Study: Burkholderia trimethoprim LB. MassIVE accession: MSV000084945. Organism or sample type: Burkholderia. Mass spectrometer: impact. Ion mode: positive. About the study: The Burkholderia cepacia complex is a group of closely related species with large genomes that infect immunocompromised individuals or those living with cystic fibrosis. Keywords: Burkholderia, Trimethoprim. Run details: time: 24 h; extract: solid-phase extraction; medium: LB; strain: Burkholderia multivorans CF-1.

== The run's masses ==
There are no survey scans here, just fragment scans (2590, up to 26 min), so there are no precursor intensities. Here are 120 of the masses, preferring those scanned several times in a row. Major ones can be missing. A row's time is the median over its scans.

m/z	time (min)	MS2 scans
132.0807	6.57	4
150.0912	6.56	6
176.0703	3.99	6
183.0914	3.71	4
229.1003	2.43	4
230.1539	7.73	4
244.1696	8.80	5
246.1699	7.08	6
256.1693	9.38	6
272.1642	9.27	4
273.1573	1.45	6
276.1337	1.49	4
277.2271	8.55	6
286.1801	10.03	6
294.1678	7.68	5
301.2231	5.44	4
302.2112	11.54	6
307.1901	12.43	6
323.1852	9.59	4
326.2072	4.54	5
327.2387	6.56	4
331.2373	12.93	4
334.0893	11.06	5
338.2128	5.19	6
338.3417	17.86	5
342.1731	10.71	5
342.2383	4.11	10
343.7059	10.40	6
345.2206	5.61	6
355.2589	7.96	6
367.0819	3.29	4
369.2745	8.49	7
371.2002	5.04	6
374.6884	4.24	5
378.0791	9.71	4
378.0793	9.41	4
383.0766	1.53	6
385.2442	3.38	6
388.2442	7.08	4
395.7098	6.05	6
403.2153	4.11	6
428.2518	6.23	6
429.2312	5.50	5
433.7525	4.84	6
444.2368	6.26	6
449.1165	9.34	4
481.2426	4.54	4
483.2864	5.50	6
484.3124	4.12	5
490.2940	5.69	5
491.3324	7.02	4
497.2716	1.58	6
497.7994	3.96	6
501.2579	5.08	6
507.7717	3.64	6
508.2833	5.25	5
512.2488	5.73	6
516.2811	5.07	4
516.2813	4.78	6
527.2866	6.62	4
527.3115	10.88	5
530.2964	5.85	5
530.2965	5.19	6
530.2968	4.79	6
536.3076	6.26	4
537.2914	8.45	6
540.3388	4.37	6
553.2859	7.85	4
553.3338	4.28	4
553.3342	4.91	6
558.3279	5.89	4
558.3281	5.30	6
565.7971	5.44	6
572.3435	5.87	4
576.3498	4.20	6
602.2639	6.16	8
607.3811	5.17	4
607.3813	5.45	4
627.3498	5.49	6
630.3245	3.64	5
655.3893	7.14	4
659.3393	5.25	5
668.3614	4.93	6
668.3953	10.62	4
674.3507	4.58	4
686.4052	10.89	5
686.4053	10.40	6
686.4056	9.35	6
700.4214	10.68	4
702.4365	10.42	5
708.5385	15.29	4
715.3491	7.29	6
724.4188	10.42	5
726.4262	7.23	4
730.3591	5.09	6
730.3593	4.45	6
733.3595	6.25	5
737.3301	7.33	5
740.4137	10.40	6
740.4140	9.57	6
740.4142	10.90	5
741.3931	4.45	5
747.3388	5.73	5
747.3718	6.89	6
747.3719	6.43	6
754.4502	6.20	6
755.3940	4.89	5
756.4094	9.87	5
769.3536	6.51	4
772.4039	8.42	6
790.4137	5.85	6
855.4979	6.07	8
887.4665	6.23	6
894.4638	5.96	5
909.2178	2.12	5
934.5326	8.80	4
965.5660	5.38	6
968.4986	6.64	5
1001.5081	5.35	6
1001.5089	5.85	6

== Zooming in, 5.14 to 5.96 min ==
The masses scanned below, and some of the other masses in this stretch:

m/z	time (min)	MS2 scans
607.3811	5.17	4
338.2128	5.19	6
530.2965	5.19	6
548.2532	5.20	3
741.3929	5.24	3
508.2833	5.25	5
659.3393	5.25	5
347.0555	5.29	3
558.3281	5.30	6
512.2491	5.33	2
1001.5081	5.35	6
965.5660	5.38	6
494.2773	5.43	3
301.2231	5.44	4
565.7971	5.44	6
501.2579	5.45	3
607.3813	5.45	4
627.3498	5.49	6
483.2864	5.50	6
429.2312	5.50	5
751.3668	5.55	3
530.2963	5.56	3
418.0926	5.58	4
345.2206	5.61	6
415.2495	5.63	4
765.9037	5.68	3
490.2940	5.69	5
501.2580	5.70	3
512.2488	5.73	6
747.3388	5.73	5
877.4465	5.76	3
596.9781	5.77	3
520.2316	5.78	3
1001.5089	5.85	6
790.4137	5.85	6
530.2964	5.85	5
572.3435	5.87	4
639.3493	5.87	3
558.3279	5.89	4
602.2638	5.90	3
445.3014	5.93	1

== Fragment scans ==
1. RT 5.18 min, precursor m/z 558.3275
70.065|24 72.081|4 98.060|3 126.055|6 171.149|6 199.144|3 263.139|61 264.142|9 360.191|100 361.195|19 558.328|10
[M+H]+ of C29H43N5O6; probably CC(C)C(N)C(=O)NC(C(=O)N1CCCC1C(=O)N1CCCC1C(=O)NC(Cc1ccccc1)C(=O)O)C(C)C or a near isomer. Likely class: Polypeptides.
Peaks: 70.065 C4H8N+ | 126.055 C6H8NO2+ | 171.149 C9H19N2O+ | 263.139 C14H19N2O3+ | 360.191 C19H26N3O4+ | 558.328 C29H44N5O6+ (precursor)

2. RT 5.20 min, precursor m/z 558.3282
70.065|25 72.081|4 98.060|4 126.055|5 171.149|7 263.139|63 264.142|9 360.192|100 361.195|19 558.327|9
[M+H]+ of C29H43N5O6; probably CC(C)C(N)C(=O)NC(C(=O)N1CCCC1C(=O)N1CCCC1C(=O)NC(Cc1ccccc1)C(=O)O)C(C)C or a near isomer. Likely class: Polypeptides.
Peaks: 70.065 C4H8N+ | 126.055 C6H8NO2+ | 171.149 C9H19N2O+ | 263.139 C14H19N2O3+ | 360.192 C19H26N3O4+ | 558.327 C29H44N5O6+ (precursor)

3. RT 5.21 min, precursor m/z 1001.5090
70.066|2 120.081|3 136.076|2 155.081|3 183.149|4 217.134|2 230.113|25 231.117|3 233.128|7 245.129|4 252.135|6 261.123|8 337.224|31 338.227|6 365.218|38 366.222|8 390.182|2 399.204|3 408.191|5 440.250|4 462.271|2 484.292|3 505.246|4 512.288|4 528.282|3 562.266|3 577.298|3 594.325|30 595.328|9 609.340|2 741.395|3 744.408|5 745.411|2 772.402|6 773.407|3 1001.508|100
[M+H]+ of C50H68N10O12; a weak lead is CCC(C)C(NC(=O)C1CCCN1C(=O)CNC(=O)C1CCCN1C(=O)C(Cc1ccccc1)NC(=O)C1CCCN1C(=O)C(N)Cc1ccc(O)cc1)C(=O)N1CCCC1C(=O)NC(CC(N)=O)C(=O)O or something close to it. Likely class: Carboxylic acids and derivatives.
Peaks: 70.066 C4H8N+ | 120.081 C8H10N+ | 136.076 C8H10NO+ | 155.081 C7H11N2O2+ | 183.149 C10H19N2O+ | 217.134 C13H17N2O+ | 230.113 C9H16N3O4+ | 233.128 C13H17N2O2+ | 245.129 C14H17N2O2+ | 252.135 C12H18N3O3+ | 261.123 C14H17N2O3+ | 337.224 C17H29N4O3+ | 399.204 C22H23N8+ | 408.191 C23H26N3O4+ | 1001.508 C50H69N10O12+ (precursor)
Ranked candidates for C50H68N10O12 [M+H]+: CCC(C)C(NC(=O)C1CCCN1C(=O)CNC(=O)C1CCCN1C(=O)C(Cc1ccccc1)NC(=O)C1CCCN1C(=O)C(N)Cc1ccc(O)cc1)C(=O)N1CCCC1C(=O)NC(CC(N)=O)C(=O)O 38% | none of these 62%

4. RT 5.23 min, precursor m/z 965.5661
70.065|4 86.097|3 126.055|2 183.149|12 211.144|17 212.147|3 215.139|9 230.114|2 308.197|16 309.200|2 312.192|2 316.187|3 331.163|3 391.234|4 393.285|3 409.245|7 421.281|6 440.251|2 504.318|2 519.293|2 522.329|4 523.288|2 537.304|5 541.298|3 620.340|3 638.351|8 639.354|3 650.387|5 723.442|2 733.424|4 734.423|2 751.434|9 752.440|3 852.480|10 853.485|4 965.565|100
[M+H]+ of C45H76N10O13; a weak lead is CCC(C)C(N)C(=O)N1CCCC1C(=O)N1CCCC1C(=O)NC(CC(C)C)C(=O)NC(C(=O)NC(CCC(N)=O)C(=O)NC(C(=O)N1CCCC1C(=O)NC(C(=O)O)C(C)C)C(C)O)C(C)O or something close to it. Likely class: Polypeptides.
Peaks: 70.065 C4H8N+ | 86.097 C5H12N+ | 126.055 C6H8NO2+ | 183.149 C10H19N2O+ | 211.144 C11H19N2O2+ | 215.139 C10H19N2O3+ | 308.197 C16H26N3O3+ | 312.192 C15H26N3O4+ | 316.187 C14H26N3O5+ | 331.163 C14H19N8O2+ | 391.234 C20H31N4O4+ | 734.423 C38H60N3O11+ | 751.434 C35H59N8O10+ | 852.480 C39H66N9O12+ | 965.565 C45H77N10O13+ (precursor)

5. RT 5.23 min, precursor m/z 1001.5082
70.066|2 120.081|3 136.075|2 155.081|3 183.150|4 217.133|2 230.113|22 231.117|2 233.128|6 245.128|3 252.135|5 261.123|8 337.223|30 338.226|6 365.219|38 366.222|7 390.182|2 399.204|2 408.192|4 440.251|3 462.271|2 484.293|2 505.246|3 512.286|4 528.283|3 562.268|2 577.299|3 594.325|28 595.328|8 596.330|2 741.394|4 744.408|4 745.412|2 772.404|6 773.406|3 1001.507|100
[M+H]+ of C50H68N10O12; a weak lead is CCC(C)C(NC(=O)C1CCCN1C(=O)CNC(=O)C1CCCN1C(=O)C(Cc1ccccc1)NC(=O)C1CCCN1C(=O)C(N)Cc1ccc(O)cc1)C(=O)N1CCCC1C(=O)NC(CC(N)=O)C(=O)O or something close to it. Likely class: Carboxylic acids and derivatives.
Peaks: 70.066 C4H8N+ | 120.081 C8H10N+ | 136.075 C8H10NO+ | 155.081 C7H11N2O2+ | 183.150 C10H19N2O+ | 217.133 C13H17N2O+ | 230.113 C9H16N3O4+ | 233.128 C13H17N2O2+ | 245.128 C14H17N2O2+ | 252.135 C12H18N3O3+ | 261.123 C14H17N2O3+ | 337.223 C17H29N4O3+ | 399.204 C22H23N8+ | 594.325 C27H44N7O8+ | 1001.507 C50H69N10O12+ (precursor)
Ranked candidates for C50H68N10O12 [M+H]+: CCC(C)C(NC(=O)C1CCCN1C(=O)CNC(=O)C1CCCN1C(=O)C(Cc1ccccc1)NC(=O)C1CCCN1C(=O)C(N)Cc1ccc(O)cc1)C(=O)N1CCCC1C(=O)NC(CC(N)=O)C(=O)O 38% | none of these 62%

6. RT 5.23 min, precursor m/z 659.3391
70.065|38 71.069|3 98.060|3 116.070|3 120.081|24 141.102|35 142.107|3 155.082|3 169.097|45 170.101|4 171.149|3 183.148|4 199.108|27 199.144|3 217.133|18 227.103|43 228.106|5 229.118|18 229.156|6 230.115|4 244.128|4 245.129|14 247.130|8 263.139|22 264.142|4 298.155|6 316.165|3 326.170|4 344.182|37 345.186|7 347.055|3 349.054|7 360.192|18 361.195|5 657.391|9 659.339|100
C32H47N6O9+; most likely C32H46N6O9 as [M+H]+. No structure assigned.
Peaks: 70.065 C4H8N+ | 98.060 C5H8NO+ | 116.070 C5H10NO2+ | 120.081 C8H10N+ | 141.102 C7H13N2O+ | 155.082 C7H11N2O2+ | 169.097 C8H13N2O2+ | 171.149 C9H19N2O+ | 183.148 C10H19N2O+ | 199.108 C9H15N2O3+ | 199.144 C10H19N2O2+ | 217.133 C13H17N2O+ | 229.118 C10H17N2O4+ | 244.128 C10H18N3O4+ | 245.129 C14H17N2O2+ | 247.130 C11H15N6O+ | 263.139 C14H19N2O3+ | 298.155 C17H20N3O2+ | 316.165 C17H22N3O3+ | 326.170 C15H24N3O5+ | 344.182 C15H26N3O6+ | 349.054 C14H11N3O8+• | 360.192 C19H26N3O4+ | 659.339 C32H47N6O9+ (precursor)

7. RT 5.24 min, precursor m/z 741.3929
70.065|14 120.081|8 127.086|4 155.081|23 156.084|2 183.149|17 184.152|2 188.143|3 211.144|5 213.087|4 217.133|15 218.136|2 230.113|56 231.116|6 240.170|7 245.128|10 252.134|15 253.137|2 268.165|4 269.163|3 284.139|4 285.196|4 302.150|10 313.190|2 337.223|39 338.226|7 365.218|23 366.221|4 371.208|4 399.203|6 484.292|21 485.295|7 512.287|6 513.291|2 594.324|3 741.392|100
C36H53N8O9+; most likely C36H52N8O9 as [M+H]+. No structure assigned.
Peaks: 70.065 C4H8N+ | 120.081 C8H10N+ | 127.086 C6H11N2O+ | 155.081 C7H11N2O2+ | 183.149 C10H19N2O+ | 188.143 C13H18N+ | 211.144 C11H19N2O2+ | 213.087 C9H13N2O4+ | 217.133 C13H17N2O+ | 230.113 C9H16N3O4+ | 240.170 C12H22N3O2+ | 245.128 C14H17N2O2+ | 252.134 C12H18N3O3+ | 268.165 C13H22N3O3+ | 284.139 C16H18N3O2+ | 285.196 C18H25N2O+ | 302.150 C16H20N3O3+ | 337.223 C17H29N4O3+ | 371.208 C20H27N4O3+ | 512.287 C27H38N5O5+ | 594.324 C27H44N7O8+ | 741.392 C36H53N8O9+ (precursor)
Ranked candidates for C36H52N8O9 [M+H]+: CCC(C)C(NC(=O)C1CCCN1C(=O)CNC(=O)C1CCCN1C(=O)C(N)Cc1ccccc1)C(=O)N1CCCC1C(=O)NC(CC(N)=O)C(=O)O 47% | none of these 53%

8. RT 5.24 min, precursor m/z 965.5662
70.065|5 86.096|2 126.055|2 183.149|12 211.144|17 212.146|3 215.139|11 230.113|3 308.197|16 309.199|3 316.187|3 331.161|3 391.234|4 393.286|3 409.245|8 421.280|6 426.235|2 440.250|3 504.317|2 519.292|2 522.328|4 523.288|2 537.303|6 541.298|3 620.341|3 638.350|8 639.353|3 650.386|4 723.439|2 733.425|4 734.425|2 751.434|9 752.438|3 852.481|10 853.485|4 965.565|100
[M+H]+ of C45H76N10O13; a weak lead is CCC(C)C(N)C(=O)N1CCCC1C(=O)N1CCCC1C(=O)NC(CC(C)C)C(=O)NC(C(=O)NC(CCC(N)=O)C(=O)NC(C(=O)N1CCCC1C(=O)NC(C(=O)O)C(C)C)C(C)O)C(C)O or something close to it. Likely class: Polypeptides.
Peaks: 70.065 C4H8N+ | 86.096 C5H12N+ | 126.055 C6H8NO2+ | 183.149 C10H19N2O+ | 211.144 C11H19N2O2+ | 215.139 C10H19N2O3+ | 230.113 C9H16N3O4+ | 308.197 C16H26N3O3+ | 331.161 C13H23N4O6+ | 393.286 C21H37N4O3+ | 751.434 C35H59N8O10+ | 852.481 C39H66N9O12+ | 965.565 C45H77N10O13+ (precursor)

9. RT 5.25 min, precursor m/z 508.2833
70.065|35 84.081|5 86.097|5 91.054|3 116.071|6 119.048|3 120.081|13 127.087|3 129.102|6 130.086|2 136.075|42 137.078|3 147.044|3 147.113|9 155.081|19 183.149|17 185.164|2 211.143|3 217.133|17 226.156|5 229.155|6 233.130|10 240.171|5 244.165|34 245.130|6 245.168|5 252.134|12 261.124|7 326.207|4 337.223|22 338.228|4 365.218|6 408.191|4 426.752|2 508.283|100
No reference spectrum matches. Formula: undetermined. Small ions: 155.081 C7H11N2O2+, 147.113 C6H15N2O2+, 136.075 C8H10NO+, 130.086 C6H12NO2+, 127.087 C6H11N2O+, 120.081 C8H10N+, 116.071 C5H10NO2+, 91.054 C7H7+, 86.097 C5H12N+, 84.081 C5H10N+, 70.065 C4H8N+.

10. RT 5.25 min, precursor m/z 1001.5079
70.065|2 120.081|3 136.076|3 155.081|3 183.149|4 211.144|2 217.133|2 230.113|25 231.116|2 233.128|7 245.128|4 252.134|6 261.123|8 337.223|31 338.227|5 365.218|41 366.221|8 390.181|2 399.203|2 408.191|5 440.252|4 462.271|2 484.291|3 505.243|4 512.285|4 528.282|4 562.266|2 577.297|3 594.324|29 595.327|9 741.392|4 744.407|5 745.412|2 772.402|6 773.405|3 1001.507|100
[M+H]+ of C50H68N10O12; a weak lead is CCC(C)C(NC(=O)C1CCCN1C(=O)CNC(=O)C1CCCN1C(=O)C(Cc1ccccc1)NC(=O)C1CCCN1C(=O)C(N)Cc1ccc(O)cc1)C(=O)N1CCCC1C(=O)NC(CC(N)=O)C(=O)O or something close to it. Likely class: Carboxylic acids and derivatives.
Peaks: 70.065 C4H8N+ | 120.081 C8H10N+ | 136.076 C8H10NO+ | 155.081 C7H11N2O2+ | 183.149 C10H19N2O+ | 211.144 C11H19N2O2+ | 217.133 C13H17N2O+ | 230.113 C9H16N3O4+ | 233.128 C13H17N2O2+ | 245.128 C14H17N2O2+ | 252.134 C12H18N3O3+ | 261.123 C14H17N2O3+ | 337.223 C17H29N4O3+ | 365.218 C18H29N4O4+ | 390.181 C23H24N3O3+ | 408.191 C23H26N3O4+ | 440.252 C21H30N9O2+ | 741.392 C36H53N8O9+ | 1001.507 C50H69N10O12+ (precursor)
Ranked candidates for C50H68N10O12 [M+H]+: CCC(C)C(NC(=O)C1CCCN1C(=O)CNC(=O)C1CCCN1C(=O)C(Cc1ccccc1)NC(=O)C1CCCN1C(=O)C(N)Cc1ccc(O)cc1)C(=O)N1CCCC1C(=O)NC(CC(N)=O)C(=O)O 38% | none of these 62%

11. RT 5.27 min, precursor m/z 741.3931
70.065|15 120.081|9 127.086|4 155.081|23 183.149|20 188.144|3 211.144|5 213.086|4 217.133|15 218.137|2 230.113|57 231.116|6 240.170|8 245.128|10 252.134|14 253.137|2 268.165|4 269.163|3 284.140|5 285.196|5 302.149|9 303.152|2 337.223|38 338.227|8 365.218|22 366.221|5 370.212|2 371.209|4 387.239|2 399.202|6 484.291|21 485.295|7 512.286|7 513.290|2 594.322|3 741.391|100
C36H53N8O9+; most likely C36H52N8O9 as [M+H]+. No structure assigned.
Peaks: 70.065 C4H8N+ | 120.081 C8H10N+ | 127.086 C6H11N2O+ | 155.081 C7H11N2O2+ | 183.149 C10H19N2O+ | 188.144 C13H18N+ | 211.144 C11H19N2O2+ | 213.086 C9H13N2O4+ | 217.133 C13H17N2O+ | 230.113 C9H16N3O4+ | 240.170 C12H22N3O2+ | 245.128 C14H17N2O2+ | 252.134 C12H18N3O3+ | 268.165 C13H22N3O3+ | 284.140 C16H18N3O2+ | 285.196 C18H25N2O+ | 302.149 C16H20N3O3+ | 337.223 C17H29N4O3+ | 365.218 C18H29N4O4+ | 741.391 C36H53N8O9+ (precursor)
Ranked candidates for C36H52N8O9 [M+H]+: CCC(C)C(NC(=O)C1CCCN1C(=O)CNC(=O)C1CCCN1C(=O)C(N)Cc1ccccc1)C(=O)N1CCCC1C(=O)NC(CC(N)=O)C(=O)O 47% | none of these 53%

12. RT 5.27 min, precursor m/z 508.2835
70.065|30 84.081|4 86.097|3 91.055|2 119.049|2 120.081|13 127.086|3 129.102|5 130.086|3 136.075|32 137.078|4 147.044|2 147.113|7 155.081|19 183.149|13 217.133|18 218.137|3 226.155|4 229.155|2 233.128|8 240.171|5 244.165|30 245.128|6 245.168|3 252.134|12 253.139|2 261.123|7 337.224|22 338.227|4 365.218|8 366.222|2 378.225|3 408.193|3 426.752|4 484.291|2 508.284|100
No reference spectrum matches. Formula: undetermined. Small ions: 155.081 C7H11N2O2+, 147.113 C6H15N2O2+, 136.075 C8H10NO+, 130.086 C6H12NO2+, 129.102 C6H13N2O+, 127.086 C6H11N2O+, 120.081 C8H10N+, 86.097 C5H12N+, 84.081 C5H10N+, 70.065 C4H8N+.

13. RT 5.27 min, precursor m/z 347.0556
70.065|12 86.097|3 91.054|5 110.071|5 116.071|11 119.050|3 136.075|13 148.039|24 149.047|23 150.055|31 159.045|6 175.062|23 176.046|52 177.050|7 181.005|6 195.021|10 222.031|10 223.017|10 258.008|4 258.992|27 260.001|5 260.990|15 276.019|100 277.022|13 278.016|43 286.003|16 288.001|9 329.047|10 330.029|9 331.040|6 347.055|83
C14H17Cl2N2O4+; most likely C14H16Cl2N2O4 as [M+H]+. No structure assigned.
Peaks: 70.065 C4H8N+ | 91.054 C7H7+ | 116.071 C5H10NO2+ | 136.075 C8H10NO+ | 148.039 C8H6NO2+ | 149.047 C5H10ClN2O+ | 150.055 C8H8NO2+ | 159.045 C10H7O2+ | 175.062 C7H12ClN2O+ | 176.046 C7H11ClNO2+ | 181.005 C9H6ClO2+ | 195.021 C10H8ClO2+ | 222.031 C11H9ClNO2+ | 258.008 C11H10Cl2NO2+ loss of C3H7NO2 | 258.992 C11H9Cl2O3+ loss of C3H8N2O | 276.019 C11H12Cl2NO3+ loss of C3H5NO | 286.003 C12H10Cl2NO3+ loss of C2H7NO | 330.029 C14H14Cl2NO4+ loss of NH3 | 347.055 C14H17Cl2N2O4+ (precursor)
Ranked candidates for C14H16Cl2N2O4 [M+H]+: CC(N)C(=O)NC1c2cccc(O)c2C(=O)OC1(C)C(Cl)Cl 23% | none of these 77%

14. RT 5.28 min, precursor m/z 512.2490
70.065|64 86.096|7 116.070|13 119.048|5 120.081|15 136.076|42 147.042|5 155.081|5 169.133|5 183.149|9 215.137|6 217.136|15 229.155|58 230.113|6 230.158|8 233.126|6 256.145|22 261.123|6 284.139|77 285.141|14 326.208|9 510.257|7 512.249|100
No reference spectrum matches. Formula: undetermined. Small ions: 169.133 C9H17N2O+, 155.081 C7H11N2O2+, 136.076 C8H10NO+, 120.081 C8H10N+, 86.096 C5H12N+, 70.065 C4H8N+.

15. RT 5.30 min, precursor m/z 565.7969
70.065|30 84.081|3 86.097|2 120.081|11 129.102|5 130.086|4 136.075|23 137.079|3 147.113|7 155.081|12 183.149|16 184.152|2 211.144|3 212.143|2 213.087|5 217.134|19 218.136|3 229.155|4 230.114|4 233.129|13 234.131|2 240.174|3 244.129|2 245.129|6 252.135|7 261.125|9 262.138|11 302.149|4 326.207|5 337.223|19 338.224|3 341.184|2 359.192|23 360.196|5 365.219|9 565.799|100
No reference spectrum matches. Formula: undetermined. Small ions: 155.081 C7H11N2O2+, 147.113 C6H15N2O2+, 136.075 C8H10NO+, 129.102 C6H13N2O+, 120.081 C8H10N+, 86.097 C5H12N+, 84.081 C5H10N+, 70.065 C4H8N+.

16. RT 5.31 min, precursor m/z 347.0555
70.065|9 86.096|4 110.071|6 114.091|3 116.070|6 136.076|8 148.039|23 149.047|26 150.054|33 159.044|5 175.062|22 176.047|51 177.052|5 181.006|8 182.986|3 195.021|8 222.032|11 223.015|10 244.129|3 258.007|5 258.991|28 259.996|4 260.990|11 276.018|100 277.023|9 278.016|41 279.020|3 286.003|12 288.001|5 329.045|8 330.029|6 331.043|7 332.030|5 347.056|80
C14H17Cl2N2O4+; most likely C14H16Cl2N2O4 as [M+H]+. No structure assigned.
Peaks: 70.065 C4H8N+ | 86.096 C5H12N+ | 116.070 C5H10NO2+ | 136.076 C8H10NO+ | 148.039 C8H6NO2+ | 149.047 C5H10ClN2O+ | 150.054 C8H8NO2+ | 159.044 C10H7O2+ | 175.062 C7H12ClN2O+ | 176.047 C7H11ClNO2+ | 181.006 C9H6ClO2+ | 195.021 C10H8ClO2+ | 222.032 C11H9ClNO2+ | 223.015 C11H8ClO3+ | 258.007 C11H10Cl2NO2+ loss of C3H7NO2 | 258.991 C11H9Cl2O3+ loss of C3H8N2O | 276.018 C11H12Cl2NO3+ loss of C3H5NO | 286.003 C12H10Cl2NO3+ loss of C2H7NO | 329.045 C14H15Cl2N2O3+ loss of H2O | 330.029 C14H14Cl2NO4+ loss of NH3 | 347.056 C14H17Cl2N2O4+ (precursor)
Ranked candidates for C14H16Cl2N2O4 [M+H]+: CC(N)C(=O)NC1c2cccc(O)c2C(=O)OC1(C)C(Cl)Cl 23% | none of these 77%

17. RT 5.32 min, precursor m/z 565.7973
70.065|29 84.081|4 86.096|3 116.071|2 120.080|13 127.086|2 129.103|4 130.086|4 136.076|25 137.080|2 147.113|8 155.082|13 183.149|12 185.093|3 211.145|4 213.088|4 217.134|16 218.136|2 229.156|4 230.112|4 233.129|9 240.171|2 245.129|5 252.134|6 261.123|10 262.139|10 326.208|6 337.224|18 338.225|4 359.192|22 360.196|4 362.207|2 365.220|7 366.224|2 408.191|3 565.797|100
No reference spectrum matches. Formula: undetermined. Small ions: 155.082 C7H11N2O2+, 147.113 C6H15N2O2+, 136.076 C8H10NO+, 130.086 C6H12NO2+, 129.103 C6H13N2O+, 127.086 C6H11N2O+, 120.080 C8H10N+, 116.071 C5H10NO2+, 86.096 C5H12N+, 70.065 C4H8N+.

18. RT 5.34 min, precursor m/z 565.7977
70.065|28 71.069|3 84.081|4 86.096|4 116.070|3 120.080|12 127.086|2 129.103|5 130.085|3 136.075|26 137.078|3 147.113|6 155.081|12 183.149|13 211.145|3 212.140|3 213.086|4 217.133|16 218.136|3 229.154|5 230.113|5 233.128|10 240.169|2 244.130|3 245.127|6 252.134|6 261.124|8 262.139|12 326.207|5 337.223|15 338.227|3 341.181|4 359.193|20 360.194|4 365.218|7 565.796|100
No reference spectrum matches. Formula: undetermined. Small ions: 155.081 C7H11N2O2+, 147.113 C6H15N2O2+, 136.075 C8H10NO+, 129.103 C6H13N2O+, 120.080 C8H10N+, 116.070 C5H10NO2+, 86.096 C5H12N+, 84.081 C5H10N+, 70.065 C4H8N+.

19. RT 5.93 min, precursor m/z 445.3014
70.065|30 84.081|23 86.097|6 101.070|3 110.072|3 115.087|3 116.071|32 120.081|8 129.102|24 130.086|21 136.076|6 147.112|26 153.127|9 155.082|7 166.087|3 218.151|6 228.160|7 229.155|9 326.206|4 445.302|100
Tentative composition C21H41N4O6+.
Peaks: 70.065 C4H8N+ | 84.081 C5H10N+ | 86.097 C5H12N+ | 101.070 C4H9N2O+ | 110.072 C5H8N3+ | 115.087 C5H11N2O+ | 116.071 C5H10NO2+ | 120.081 C8H10N+ | 129.102 C6H13N2O+ | 130.086 C6H12NO2+ | 136.076 C8H10NO+ | 147.112 C6H15N2O2+ | 153.127 C10H17O+ | 155.082 C7H11N2O2+ | 166.087 C9H12NO2+ | 228.160 C12H22NO3+ | 229.155 C11H21N2O3+ | 445.302 C21H41N4O6+ (precursor)

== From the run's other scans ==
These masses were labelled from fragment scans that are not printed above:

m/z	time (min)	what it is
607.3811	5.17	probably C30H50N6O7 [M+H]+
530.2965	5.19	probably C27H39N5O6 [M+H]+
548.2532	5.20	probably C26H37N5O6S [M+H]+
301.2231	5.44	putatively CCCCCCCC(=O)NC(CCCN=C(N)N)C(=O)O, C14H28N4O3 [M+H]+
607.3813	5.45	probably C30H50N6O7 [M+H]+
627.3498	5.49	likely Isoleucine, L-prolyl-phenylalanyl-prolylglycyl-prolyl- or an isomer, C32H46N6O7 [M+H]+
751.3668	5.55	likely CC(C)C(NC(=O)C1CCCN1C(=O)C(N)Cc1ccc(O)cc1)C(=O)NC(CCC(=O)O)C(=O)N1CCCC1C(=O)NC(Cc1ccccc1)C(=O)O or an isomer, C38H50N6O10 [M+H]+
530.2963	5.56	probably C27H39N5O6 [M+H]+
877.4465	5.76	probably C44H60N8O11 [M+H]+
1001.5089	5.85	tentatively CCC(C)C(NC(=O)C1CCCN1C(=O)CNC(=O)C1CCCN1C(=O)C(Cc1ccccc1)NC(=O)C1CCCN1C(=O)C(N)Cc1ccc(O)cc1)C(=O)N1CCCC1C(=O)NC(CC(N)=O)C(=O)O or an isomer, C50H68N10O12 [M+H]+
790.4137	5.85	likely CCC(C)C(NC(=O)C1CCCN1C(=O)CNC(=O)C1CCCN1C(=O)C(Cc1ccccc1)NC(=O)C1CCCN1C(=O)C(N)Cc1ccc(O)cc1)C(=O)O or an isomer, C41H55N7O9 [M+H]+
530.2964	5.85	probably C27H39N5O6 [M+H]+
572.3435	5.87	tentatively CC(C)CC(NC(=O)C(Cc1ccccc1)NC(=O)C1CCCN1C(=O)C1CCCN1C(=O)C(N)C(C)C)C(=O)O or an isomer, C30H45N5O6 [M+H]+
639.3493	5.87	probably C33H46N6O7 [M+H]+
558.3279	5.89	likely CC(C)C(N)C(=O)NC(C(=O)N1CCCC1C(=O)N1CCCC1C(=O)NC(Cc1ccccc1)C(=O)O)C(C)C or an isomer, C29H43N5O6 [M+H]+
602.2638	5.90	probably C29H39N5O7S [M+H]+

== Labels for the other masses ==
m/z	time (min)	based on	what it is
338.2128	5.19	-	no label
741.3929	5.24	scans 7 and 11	probably C36H52N8O9 [M+H]+
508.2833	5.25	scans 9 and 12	no label
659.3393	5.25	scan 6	probably C32H46N6O9 [M+H]+
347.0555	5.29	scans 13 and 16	probably C14H16Cl2N2O4 [M+H]+
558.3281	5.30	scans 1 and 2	likely CC(C)C(N)C(=O)NC(C(=O)N1CCCC1C(=O)N1CCCC1C(=O)NC(Cc1ccccc1)C(=O)O)C(C)C or an isomer, C29H43N5O6 [M+H]+
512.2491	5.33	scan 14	no label
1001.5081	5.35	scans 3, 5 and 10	tentatively CCC(C)C(NC(=O)C1CCCN1C(=O)CNC(=O)C1CCCN1C(=O)C(Cc1ccccc1)NC(=O)C1CCCN1C(=O)C(N)Cc1ccc(O)cc1)C(=O)N1CCCC1C(=O)NC(CC(N)=O)C(=O)O or an isomer, C50H68N10O12 [M+H]+
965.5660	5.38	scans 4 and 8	tentatively CCC(C)C(N)C(=O)N1CCCC1C(=O)N1CCCC1C(=O)NC(CC(C)C)C(=O)NC(C(=O)NC(CCC(N)=O)C(=O)NC(C(=O)N1CCCC1C(=O)NC(C(=O)O)C(C)C)C(C)O)C(C)O or an isomer, C45H76N10O13 [M+H]+
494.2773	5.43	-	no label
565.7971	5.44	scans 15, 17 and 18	no label
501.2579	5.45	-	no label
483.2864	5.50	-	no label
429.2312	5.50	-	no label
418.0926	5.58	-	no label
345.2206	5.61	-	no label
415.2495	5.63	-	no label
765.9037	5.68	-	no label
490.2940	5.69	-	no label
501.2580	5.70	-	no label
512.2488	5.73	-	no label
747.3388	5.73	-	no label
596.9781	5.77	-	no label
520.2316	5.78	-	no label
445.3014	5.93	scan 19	tentatively C21H41N4O6+